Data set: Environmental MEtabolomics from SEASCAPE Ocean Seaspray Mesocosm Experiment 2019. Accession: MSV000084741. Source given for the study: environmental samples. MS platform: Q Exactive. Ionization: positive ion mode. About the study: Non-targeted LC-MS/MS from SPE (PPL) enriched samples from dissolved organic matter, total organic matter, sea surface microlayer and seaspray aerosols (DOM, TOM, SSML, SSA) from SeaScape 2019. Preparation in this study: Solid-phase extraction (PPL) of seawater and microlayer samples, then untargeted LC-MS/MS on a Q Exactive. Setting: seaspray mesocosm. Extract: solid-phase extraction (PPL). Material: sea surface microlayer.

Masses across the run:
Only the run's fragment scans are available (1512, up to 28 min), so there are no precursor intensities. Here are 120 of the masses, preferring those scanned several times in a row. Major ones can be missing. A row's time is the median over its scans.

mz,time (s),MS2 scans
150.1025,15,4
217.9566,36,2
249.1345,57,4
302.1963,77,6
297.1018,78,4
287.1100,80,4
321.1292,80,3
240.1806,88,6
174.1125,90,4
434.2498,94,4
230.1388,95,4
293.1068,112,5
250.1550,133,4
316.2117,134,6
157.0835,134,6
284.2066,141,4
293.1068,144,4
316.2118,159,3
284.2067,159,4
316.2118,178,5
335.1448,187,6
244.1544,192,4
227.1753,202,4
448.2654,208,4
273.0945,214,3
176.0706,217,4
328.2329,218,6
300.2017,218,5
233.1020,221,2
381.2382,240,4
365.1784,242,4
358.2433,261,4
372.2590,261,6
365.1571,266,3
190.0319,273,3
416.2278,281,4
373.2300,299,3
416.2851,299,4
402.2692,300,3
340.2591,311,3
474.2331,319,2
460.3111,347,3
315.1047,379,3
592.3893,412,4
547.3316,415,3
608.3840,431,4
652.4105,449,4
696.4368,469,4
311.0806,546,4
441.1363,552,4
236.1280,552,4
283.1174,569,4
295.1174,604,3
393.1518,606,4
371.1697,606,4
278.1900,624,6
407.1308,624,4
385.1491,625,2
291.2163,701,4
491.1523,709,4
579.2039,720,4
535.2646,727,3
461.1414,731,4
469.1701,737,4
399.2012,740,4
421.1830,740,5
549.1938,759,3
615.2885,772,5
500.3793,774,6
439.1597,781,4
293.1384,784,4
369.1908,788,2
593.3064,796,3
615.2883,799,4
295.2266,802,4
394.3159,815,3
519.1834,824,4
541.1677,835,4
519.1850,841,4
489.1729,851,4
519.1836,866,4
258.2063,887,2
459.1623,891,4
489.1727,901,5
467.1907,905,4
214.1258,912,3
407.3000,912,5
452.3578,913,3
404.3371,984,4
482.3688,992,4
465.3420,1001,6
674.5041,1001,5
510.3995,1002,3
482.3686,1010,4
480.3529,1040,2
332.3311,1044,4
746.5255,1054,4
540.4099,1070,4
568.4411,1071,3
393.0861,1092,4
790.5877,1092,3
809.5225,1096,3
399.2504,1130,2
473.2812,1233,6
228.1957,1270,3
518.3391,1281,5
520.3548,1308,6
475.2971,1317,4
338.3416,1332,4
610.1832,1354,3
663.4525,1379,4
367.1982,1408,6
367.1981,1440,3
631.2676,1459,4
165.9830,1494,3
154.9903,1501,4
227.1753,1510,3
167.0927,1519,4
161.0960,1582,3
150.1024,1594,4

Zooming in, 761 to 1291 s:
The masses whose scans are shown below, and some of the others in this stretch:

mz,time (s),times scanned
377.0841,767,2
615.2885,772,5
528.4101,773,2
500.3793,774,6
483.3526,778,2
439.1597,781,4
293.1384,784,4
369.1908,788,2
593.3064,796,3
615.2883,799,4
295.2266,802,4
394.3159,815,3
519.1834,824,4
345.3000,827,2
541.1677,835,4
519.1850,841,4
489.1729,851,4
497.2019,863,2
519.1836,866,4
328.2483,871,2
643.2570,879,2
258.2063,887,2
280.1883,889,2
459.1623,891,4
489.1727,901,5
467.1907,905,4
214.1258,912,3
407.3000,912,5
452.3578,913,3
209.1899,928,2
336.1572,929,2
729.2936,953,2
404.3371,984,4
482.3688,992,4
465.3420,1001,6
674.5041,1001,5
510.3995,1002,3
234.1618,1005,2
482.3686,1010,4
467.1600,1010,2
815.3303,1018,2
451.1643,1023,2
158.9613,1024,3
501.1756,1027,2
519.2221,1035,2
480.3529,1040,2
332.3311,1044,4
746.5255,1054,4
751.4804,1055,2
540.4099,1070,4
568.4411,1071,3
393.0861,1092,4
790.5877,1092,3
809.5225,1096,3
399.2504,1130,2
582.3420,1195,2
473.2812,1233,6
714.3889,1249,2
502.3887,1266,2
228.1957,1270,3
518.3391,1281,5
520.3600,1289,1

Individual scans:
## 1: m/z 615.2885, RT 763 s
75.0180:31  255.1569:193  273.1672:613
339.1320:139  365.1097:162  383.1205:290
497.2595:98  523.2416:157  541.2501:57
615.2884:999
Tentative composition C30H44N2NaO10+.
Assigned peaks:
- 255.1569 = C12H24NaO4+
- 273.1672 = C12H26NaO5+
- 339.1320 = C17H20N2NaO4+
- 365.1097 = C18H18N2NaO5+
- 383.1205 = C18H20N2NaO6+
- 497.2595 = C23H40NNaO9+•
- 541.2501 = C27H38N2NaO8+ (C3H6O2 lost)
- 615.2884 = C30H44N2NaO10+ precursor

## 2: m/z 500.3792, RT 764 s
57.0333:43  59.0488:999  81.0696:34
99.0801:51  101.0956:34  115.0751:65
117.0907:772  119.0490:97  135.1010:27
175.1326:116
[M+NH4]+ of C24H50O9, probably PPG (8), CC(O)COC(C)COC(C)COC(C)COC(C)COC(C)COC(C)COC(C)CO.
Ranked candidates for C24H50O9 [M+NH4]+:
- PPG (8), CC(O)COC(C)COC(C)COC(C)COC(C)COC(C)COC(C)COC(C)CO (0.72)
- CC(O)COC(C)COC(C)COC(C)COCC(C)OCC(C)OCC(C)OCC(C)O (0.06)
- not listed (0.22)
Assigned peaks:
- 57.0333 = C3H5O+
- 59.0488 = C3H7O+
- 99.0801 = C6H11O+
- 115.0751 = C6H11O2+
- 117.0907 = C6H13O2+
- 119.0490 = C8H7O+
- 175.1326 = C9H19O3+

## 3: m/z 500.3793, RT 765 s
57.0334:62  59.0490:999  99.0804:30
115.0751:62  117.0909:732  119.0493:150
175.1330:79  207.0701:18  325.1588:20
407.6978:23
[M+NH4]+ of C24H50O9, probably PPG (8), CC(O)COC(C)COC(C)COC(C)COC(C)COC(C)COC(C)COC(C)CO. Class: Organooxygen compounds.
Ranked candidates for C24H50O9 [M+NH4]+:
- PPG (8), CC(O)COC(C)COC(C)COC(C)COC(C)COC(C)COC(C)COC(C)CO (0.71)
- CC(O)COC(C)COC(C)COC(C)COCC(C)OCC(C)OCC(C)OCC(C)O (0.06)
- not listed (0.23)
Assigned peaks:
- 57.0334 = C3H5O+
- 59.0490 = C3H7O+
- 115.0751 = C6H11O2+
- 117.0909 = C6H13O2+
- 119.0493 = C8H7O+
- 175.1330 = C9H19O3+

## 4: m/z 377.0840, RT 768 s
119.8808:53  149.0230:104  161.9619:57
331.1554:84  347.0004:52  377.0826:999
Tentative composition C16H18NaO9+. A better scan would help confirm this.

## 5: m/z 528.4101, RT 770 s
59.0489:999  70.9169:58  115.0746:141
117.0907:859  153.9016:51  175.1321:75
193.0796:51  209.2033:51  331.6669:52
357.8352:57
C26H58NO9+; most likely C26H54O9 as [M+NH4]+. No structure assigned. A better scan would help confirm this.
Ranked candidates for C26H54O9 [M+NH4]+:
- CCOC(C)COC(C)COC(C)COC(C)COC(C)COC(C)COC(C)COC(C)CO (0.35)
- CCOCC(C)OCC(C)OCC(C)OCC(C)OCC(C)OCC(C)OCC(C)OCC(C)O (0.20)
- not listed (0.45)
Assigned peaks:
- 59.0489 = C3H7O+
- 115.0746 = C6H11O2+
- 117.0907 = C6H13O2+
- 175.1321 = C9H19O3+

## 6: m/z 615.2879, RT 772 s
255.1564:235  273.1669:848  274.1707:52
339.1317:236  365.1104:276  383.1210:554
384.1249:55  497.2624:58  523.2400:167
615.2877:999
Tentative composition C30H44N2NaO10+.
Assigned peaks:
- 255.1564 = C12H24NaO4+
- 273.1669 = C12H26NaO5+
- 339.1317 = C17H20N2NaO4+
- 365.1104 = C18H18N2NaO5+
- 383.1210 = C18H20N2NaO6+
- 523.2400 = C27H36N2NaO7+ (C3H8O3 lost)
- 615.2877 = C30H44N2NaO10+ precursor

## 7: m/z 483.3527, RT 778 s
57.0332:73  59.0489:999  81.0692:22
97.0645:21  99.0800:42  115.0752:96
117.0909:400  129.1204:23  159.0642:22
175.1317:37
This mass peaks at the same time as that of scan 2, and the two masses fit one molecule, C24H50O9, as [M+NH4]+ there and [M+H]+ here. Putatively PPG (8) (C24H50O9, [M+H]+): CC(O)COC(C)COC(C)COC(C)COC(C)COC(C)COC(C)COC(C)CO.
Assigned peaks:
- 57.0332 = C3H5O+
- 59.0489 = C3H7O+
- 99.0800 = C6H11O+
- 115.0752 = C6H11O2+
- 117.0909 = C6H13O2+
- 175.1317 = C9H19O3+

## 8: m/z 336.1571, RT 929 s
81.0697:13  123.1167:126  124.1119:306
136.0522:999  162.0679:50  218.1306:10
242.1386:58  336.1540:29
Tentative composition C15H27ClNO5+.
Ranked candidates for C15H26ClNO5 [M+H]+:
- CC1(C)CC(OC(=O)CCC(=O)O)CC(C)(C)N1OCCCl (in silico) (0.15)
- not listed (0.85)
Assigned peaks:
- 123.1167 = C9H15+
- 124.1119 = C8H14N+
- 136.0522 = C5H11ClNO+
- 162.0679 = C7H13ClNO+
- 242.1386 = C12H20NO4+ (C3H7ClO lost)
- 336.1540 = C15H27ClNO5+ precursor

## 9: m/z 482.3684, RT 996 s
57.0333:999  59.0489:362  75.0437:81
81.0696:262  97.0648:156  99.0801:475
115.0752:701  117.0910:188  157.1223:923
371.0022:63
C24H52NO8+; most likely C24H48O8 as [M+NH4]+. No structure assigned.
Ranked candidates for C24H48O8 [M+NH4]+:
- C=CCOCC(C)OCC(C)OCC(C)OCC(C)OCC(C)OCC(C)OCC(C)O (in silico) (0.22)
- not listed (0.78)
Assigned peaks:
- 57.0333 = C3H5O+
- 59.0489 = C3H7O+
- 75.0437 = C3H7O2+
- 81.0696 = C6H9+
- 97.0648 = C6H9O+
- 99.0801 = C6H11O+
- 115.0752 = C6H11O2+
- 117.0910 = C6H13O2+
- 157.1223 = C9H17O2+

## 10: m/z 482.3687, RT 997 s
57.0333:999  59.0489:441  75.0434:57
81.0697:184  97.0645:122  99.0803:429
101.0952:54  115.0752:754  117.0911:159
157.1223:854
C24H52NO8+; most likely C24H48O8 as [M+NH4]+. No structure assigned.
Ranked candidates for C24H48O8 [M+NH4]+:
- C=CCOCC(C)OCC(C)OCC(C)OCC(C)OCC(C)OCC(C)OCC(C)O (in silico) (0.22)
- not listed (0.78)
Assigned peaks:
- 57.0333 = C3H5O+
- 59.0489 = C3H7O+
- 75.0434 = C3H7O2+
- 81.0697 = C6H9+
- 97.0645 = C6H9O+
- 99.0803 = C6H11O+
- 101.0952 = C6H13O+
- 115.0752 = C6H11O2+
- 117.0911 = C6H13O2+
- 157.1223 = C9H17O2+

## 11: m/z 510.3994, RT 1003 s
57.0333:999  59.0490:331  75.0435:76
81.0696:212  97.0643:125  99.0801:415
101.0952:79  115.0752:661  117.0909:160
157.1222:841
C26H56NO8+; most likely C26H52O8 as [M+NH4]+. No structure assigned. Class: Organooxygen compounds.
Ranked candidates for C26H52O8 [M+NH4]+:
- C=CCOCC(C)OCC(C)OCC(C)OCC(C)OCC(C)OCC(C)OCC(C)OCC (in silico) (0.08)
- C=CCOC(C)COC(C)COC(C)COC(C)COC(C)COC(C)COC(C)COCC (in silico) (0.04)
- not listed (0.88)
Assigned peaks:
- 57.0333 = C3H5O+
- 59.0490 = C3H7O+
- 75.0435 = C3H7O2+
- 81.0696 = C6H9+
- 97.0643 = C6H9O+
- 99.0801 = C6H11O+
- 101.0952 = C6H13O+
- 115.0752 = C6H11O2+
- 117.0909 = C6H13O2+
- 157.1222 = C9H17O2+

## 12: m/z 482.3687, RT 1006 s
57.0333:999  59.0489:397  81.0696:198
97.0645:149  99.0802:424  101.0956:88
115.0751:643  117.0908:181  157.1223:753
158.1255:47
C24H52NO8+; most likely C24H48O8 as [M+NH4]+. No structure assigned.
Ranked candidates for C24H48O8 [M+NH4]+:
- C=CCOCC(C)OCC(C)OCC(C)OCC(C)OCC(C)OCC(C)OCC(C)O (in silico) (0.22)
- not listed (0.78)
Assigned peaks:
- 57.0333 = C3H5O+
- 59.0489 = C3H7O+
- 81.0696 = C6H9+
- 97.0645 = C6H9O+
- 99.0802 = C6H11O+
- 101.0956 = C6H13O+
- 115.0751 = C6H11O2+
- 117.0908 = C6H13O2+
- 157.1223 = C9H17O2+

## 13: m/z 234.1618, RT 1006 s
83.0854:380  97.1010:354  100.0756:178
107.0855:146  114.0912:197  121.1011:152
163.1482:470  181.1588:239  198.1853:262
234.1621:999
Tentative composition C12H25ClNO+.
Assigned peaks:
- 83.0854 = C6H11+
- 97.1010 = C7H13+
- 100.0756 = C5H10NO+
- 107.0855 = C8H11+
- 114.0912 = C6H12NO+
- 121.1011 = C9H13+
- 198.1853 = C12H24NO+ (HCl lost)
- 234.1621 = C12H25ClNO+ precursor

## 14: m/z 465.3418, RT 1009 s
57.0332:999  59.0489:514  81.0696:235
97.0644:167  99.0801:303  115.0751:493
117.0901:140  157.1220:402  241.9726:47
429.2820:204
C24H49O8+; most likely C24H48O8 as [M+H]+. No structure assigned.
Ranked candidates:
- C=CCOCC(C)OCC(C)OCC(C)OCC(C)OCC(C)OCC(C)OCC(C)O as [M+H]+ (in silico) (0.16)
- PPG (8), CC(O)COC(C)COC(C)COC(C)COC(C)COC(C)COC(C)COC(C)CO as [M+H-H2O]+ (0.10)
- not listed (0.74)
Assigned peaks:
- 57.0332 = C3H5O+
- 59.0489 = C3H7O+
- 81.0696 = C6H9+
- 97.0644 = C6H9O+
- 99.0801 = C6H11O+
- 115.0751 = C6H11O2+
- 117.0901 = C6H13O2+
- 157.1220 = C9H17O2+

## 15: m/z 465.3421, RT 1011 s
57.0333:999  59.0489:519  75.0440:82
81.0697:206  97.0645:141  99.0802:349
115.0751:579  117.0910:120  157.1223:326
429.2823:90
C24H49O8+; most likely C24H48O8 as [M+H]+. No structure assigned.
Ranked candidates:
- C=CCOCC(C)OCC(C)OCC(C)OCC(C)OCC(C)OCC(C)OCC(C)O as [M+H]+ (in silico) (0.16)
- PPG (8), CC(O)COC(C)COC(C)COC(C)COC(C)COC(C)COC(C)COC(C)CO as [M+H-H2O]+ (0.10)
- not listed (0.74)
Assigned peaks:
- 57.0333 = C3H5O+
- 59.0489 = C3H7O+
- 75.0440 = C3H7O2+
- 81.0697 = C6H9+
- 97.0645 = C6H9O+
- 99.0802 = C6H11O+
- 115.0751 = C6H11O2+
- 117.0910 = C6H13O2+
- 157.1223 = C9H17O2+

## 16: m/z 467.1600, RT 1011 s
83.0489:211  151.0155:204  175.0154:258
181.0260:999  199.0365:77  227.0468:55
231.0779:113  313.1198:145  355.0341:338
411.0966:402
Tentative composition C19H33O9P2+.
Assigned peaks:
- 83.0489 = C5H7O+
- 151.0155 = C4H8O4P+
- 175.0154 = C6H8O4P+
- 181.0260 = C5H10O5P+
- 199.0365 = C5H12O6P+
- 227.0468 = C10H12O4P+
- 231.0779 = C10H16O4P+
- 313.1198 = C15H22O5P+
- 355.0341 = C11H17O9P2+
- 411.0966 = C15H25O9P2+ (C4H8 lost)

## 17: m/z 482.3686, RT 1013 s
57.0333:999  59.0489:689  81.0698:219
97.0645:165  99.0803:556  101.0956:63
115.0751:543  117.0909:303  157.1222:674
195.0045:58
C24H52NO8+; most likely C24H48O8 as [M+NH4]+. No structure assigned. Class: Organooxygen compounds.
Ranked candidates for C24H48O8 [M+NH4]+:
- C=CCOCC(C)OCC(C)OCC(C)OCC(C)OCC(C)OCC(C)OCC(C)O (in silico) (0.22)
- not listed (0.78)
Assigned peaks:
- 57.0333 = C3H5O+
- 59.0489 = C3H7O+
- 81.0698 = C6H9+
- 97.0645 = C6H9O+
- 99.0803 = C6H11O+
- 101.0956 = C6H13O+
- 115.0751 = C6H11O2+
- 117.0909 = C6H13O2+
- 157.1222 = C9H17O2+

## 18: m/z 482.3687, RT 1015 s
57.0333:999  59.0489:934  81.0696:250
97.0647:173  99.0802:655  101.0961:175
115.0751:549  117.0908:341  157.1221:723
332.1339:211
C24H52NO8+; most likely C24H48O8 as [M+NH4]+. No structure assigned.
Ranked candidates for C24H48O8 [M+NH4]+:
- C=CCOCC(C)OCC(C)OCC(C)OCC(C)OCC(C)OCC(C)OCC(C)O (in silico) (0.22)
- not listed (0.78)
Assigned peaks:
- 57.0333 = C3H5O+
- 59.0489 = C3H7O+
- 81.0696 = C6H9+
- 97.0647 = C6H9O+
- 99.0802 = C6H11O+
- 101.0961 = C6H13O+
- 115.0751 = C6H11O2+
- 117.0908 = C6H13O2+
- 157.1221 = C9H17O2+

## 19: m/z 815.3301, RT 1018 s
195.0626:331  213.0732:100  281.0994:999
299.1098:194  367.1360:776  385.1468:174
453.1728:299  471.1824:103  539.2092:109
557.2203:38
[M+Na]+ of C36H56O19, probably CC(O)CC(=O)OC(C)CC(=O)OC(C)CC(=O)OC(C)CC(=O)OC(C)CC(=O)OC(C)CC(=O)OC(C)CC(=O)OC(C)CC(=O)OC(C)CC(=O)O. Class: Carboxylic acids and derivatives.
Ranked candidates for C36H56O19 [M+Na]+:
- CC(O)CC(=O)OC(C)CC(=O)OC(C)CC(=O)OC(C)CC(=O)OC(C)CC(=O)OC(C)CC(=O)OC(C)CC(=O)OC(C)CC(=O)OC(C)CC(=O)O (0.79)
- not listed (0.21)
Assigned peaks:
- 195.0626 = C8H12NaO4+
- 213.0732 = C8H14NaO5+
- 281.0994 = C12H18NaO6+
- 299.1098 = C12H20NaO7+
- 367.1360 = C16H24NaO8+
- 385.1468 = C16H26NaO9+
- 453.1728 = C20H30NaO10+
- 471.1824 = C20H32NaO11+
- 539.2092 = C24H36NaO12+

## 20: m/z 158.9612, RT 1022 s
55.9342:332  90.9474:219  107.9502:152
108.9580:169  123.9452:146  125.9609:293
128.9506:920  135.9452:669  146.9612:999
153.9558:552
Reads as inorganic or metal-containing ion.

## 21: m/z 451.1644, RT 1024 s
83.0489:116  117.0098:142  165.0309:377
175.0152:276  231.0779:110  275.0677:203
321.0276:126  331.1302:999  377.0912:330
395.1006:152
Tentative composition C19H33O8P2+.
Assigned peaks:
- 83.0489 = C5H7O+
- 165.0309 = C5H10O4P+
- 175.0152 = C6H8O4P+
- 231.0779 = C10H16O4P+
- 321.0276 = C11H15O7P2+
- 377.0912 = C15H23O7P2+ (C4H10O lost)
- 395.1006 = C15H25O8P2+ (C4H8 lost)

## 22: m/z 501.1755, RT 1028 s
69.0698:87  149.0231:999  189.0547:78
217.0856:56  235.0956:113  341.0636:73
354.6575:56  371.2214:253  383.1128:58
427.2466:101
Tentative composition C26H29O10+.
Assigned peaks:
- 69.0698 = C5H9+
- 149.0231 = C8H5O3+
- 189.0547 = C11H9O3+
- 217.0856 = C13H13O3+
- 235.0956 = C13H15O4+
- 383.1128 = C21H19O7+

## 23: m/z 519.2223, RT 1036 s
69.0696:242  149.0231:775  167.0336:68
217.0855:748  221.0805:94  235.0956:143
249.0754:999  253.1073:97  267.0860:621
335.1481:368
Formula candidates: C27H35O10+ 0.89. If C27H35O10+: assigned product ions: 335.1481 C18H23O6+, 267.0860 C13H15O6+, 253.1073 C13H17O5+, 249.0754 C13H13O5+, 235.0956 C13H15O4+, 221.0805 C12H13O4+, 217.0855 C13H13O3+, 167.0336 C8H7O4+, 149.0231 C8H5O3+, 69.0696 C5H9+.

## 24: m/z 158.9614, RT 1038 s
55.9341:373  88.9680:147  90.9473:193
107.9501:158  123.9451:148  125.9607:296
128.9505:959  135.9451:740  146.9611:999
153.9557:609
Reads as salt cluster ion.

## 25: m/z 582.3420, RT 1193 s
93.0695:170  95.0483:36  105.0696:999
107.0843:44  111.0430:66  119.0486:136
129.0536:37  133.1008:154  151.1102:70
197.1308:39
Fragments with one fitting formula: 133.1008 C10H13+, 119.0486 C8H7O+, 105.0696 C8H9+, 93.0695 C7H9+.

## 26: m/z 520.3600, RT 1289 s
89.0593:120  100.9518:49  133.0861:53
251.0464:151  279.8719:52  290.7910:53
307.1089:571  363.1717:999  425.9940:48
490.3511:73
Fragments with one fitting formula: 133.0861 C6H13O3+, 89.0593 C4H9O2+.

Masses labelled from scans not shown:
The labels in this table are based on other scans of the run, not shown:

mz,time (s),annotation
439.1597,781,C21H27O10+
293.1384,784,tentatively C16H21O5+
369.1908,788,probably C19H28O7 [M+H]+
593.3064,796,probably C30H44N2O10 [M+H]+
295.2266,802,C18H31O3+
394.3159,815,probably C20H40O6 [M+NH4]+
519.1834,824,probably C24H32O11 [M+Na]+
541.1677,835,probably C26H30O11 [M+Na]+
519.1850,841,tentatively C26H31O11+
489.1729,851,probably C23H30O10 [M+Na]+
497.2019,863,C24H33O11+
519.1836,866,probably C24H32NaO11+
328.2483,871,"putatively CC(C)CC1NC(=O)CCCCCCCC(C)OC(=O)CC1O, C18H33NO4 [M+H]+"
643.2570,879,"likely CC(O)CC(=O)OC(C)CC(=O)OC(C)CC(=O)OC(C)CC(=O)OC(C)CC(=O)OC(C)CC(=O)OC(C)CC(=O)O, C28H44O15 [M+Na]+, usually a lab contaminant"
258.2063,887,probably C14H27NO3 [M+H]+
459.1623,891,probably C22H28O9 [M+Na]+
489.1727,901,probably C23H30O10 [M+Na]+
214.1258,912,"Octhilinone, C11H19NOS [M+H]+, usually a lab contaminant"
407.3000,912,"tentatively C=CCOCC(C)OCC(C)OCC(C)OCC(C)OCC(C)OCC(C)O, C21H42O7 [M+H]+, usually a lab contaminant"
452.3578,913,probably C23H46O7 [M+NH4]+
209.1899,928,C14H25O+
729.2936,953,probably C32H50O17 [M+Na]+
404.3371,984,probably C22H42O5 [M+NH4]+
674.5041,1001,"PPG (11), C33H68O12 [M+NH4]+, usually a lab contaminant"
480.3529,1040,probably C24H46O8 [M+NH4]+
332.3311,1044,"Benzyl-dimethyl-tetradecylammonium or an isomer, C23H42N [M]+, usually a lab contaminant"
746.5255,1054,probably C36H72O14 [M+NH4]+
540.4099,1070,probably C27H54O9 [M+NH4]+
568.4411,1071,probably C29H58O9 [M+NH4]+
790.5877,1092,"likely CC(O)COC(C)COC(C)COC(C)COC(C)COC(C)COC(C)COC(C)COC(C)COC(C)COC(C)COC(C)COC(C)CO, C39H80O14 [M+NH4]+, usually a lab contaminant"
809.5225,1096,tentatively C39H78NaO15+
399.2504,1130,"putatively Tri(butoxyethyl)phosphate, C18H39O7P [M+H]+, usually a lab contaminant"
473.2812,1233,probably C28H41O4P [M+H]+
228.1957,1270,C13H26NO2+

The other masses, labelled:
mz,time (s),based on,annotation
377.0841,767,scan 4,tentatively C16H18NaO9+
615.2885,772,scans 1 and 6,tentatively C30H44N2NaO10+
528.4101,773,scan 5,probably C26H54O9 [M+NH4]+
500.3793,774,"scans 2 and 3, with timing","probably [M+NH4]+ of the molecule that gives 483.3526 (putatively PPG (8)), usually a lab contaminant"
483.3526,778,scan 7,"putatively PPG (8), C24H50O9 [M+H]+, usually a lab contaminant"
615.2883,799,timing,probably [M+Na]+ of the molecule that gives 593.3064 (C30H44N2O10)
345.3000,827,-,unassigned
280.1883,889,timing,probably [M+Na]+ of the molecule that gives 258.2063 (C14H27NO3)
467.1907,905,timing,probably [M+H]+ of the molecule that gives 489.1727 (C23H30O10)
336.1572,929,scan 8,tentatively C15H27ClNO5+
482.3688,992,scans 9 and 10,probably C24H48O8 [M+NH4]+
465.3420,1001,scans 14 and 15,probably C24H48O8 [M+H]+
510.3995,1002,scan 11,probably C26H52O8 [M+NH4]+
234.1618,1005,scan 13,tentatively C12H25ClNO+
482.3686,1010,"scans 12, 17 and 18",probably C24H48O8 [M+NH4]+
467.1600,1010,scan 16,tentatively C19H33O9P2+
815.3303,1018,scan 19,"likely CC(O)CC(=O)OC(C)CC(=O)OC(C)CC(=O)OC(C)CC(=O)OC(C)CC(=O)OC(C)CC(=O)OC(C)CC(=O)OC(C)CC(=O)OC(C)CC(=O)O, C36H56O19 [M+Na]+, usually a lab contaminant"
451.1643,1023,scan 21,tentatively C19H33O8P2+
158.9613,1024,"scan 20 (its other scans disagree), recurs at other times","probably an inorganic or metal-containing ion (perhaps background, or a peak's tail)"
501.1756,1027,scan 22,tentatively C26H29O10+
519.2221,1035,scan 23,unassigned
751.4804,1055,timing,probably [M+Na]+ of the molecule that gives 746.5255 (C36H72O14)
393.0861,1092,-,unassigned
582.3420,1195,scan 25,unassigned
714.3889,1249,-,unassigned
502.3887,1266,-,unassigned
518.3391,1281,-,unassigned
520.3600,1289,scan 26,unassigned

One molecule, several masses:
- At 778 s, 2 masses probably come from one molecule, putatively PPG (8) (C24H50O9), usually a lab contaminant: 483.3526 [M+H]+ and 500.3793 [M+NH4]+.
- At 796 s, 2 masses probably come from one molecule, C30H44N2O10: 593.3064 [M+H]+ and 615.2883 [M+Na]+.
- At 887 s, 2 masses probably come from one molecule, C14H27NO3: 258.2063 [M+H]+ and 280.1883 [M+Na]+.
- At 901 s, 2 masses probably come from one molecule, C23H30O10: 489.1727 [M+Na]+ and 467.1907 [M+H]+.
- At 1054 s, 2 masses probably come from one molecule, C36H72O14: 746.5255 [M+NH4]+ and 751.4804 [M+Na]+.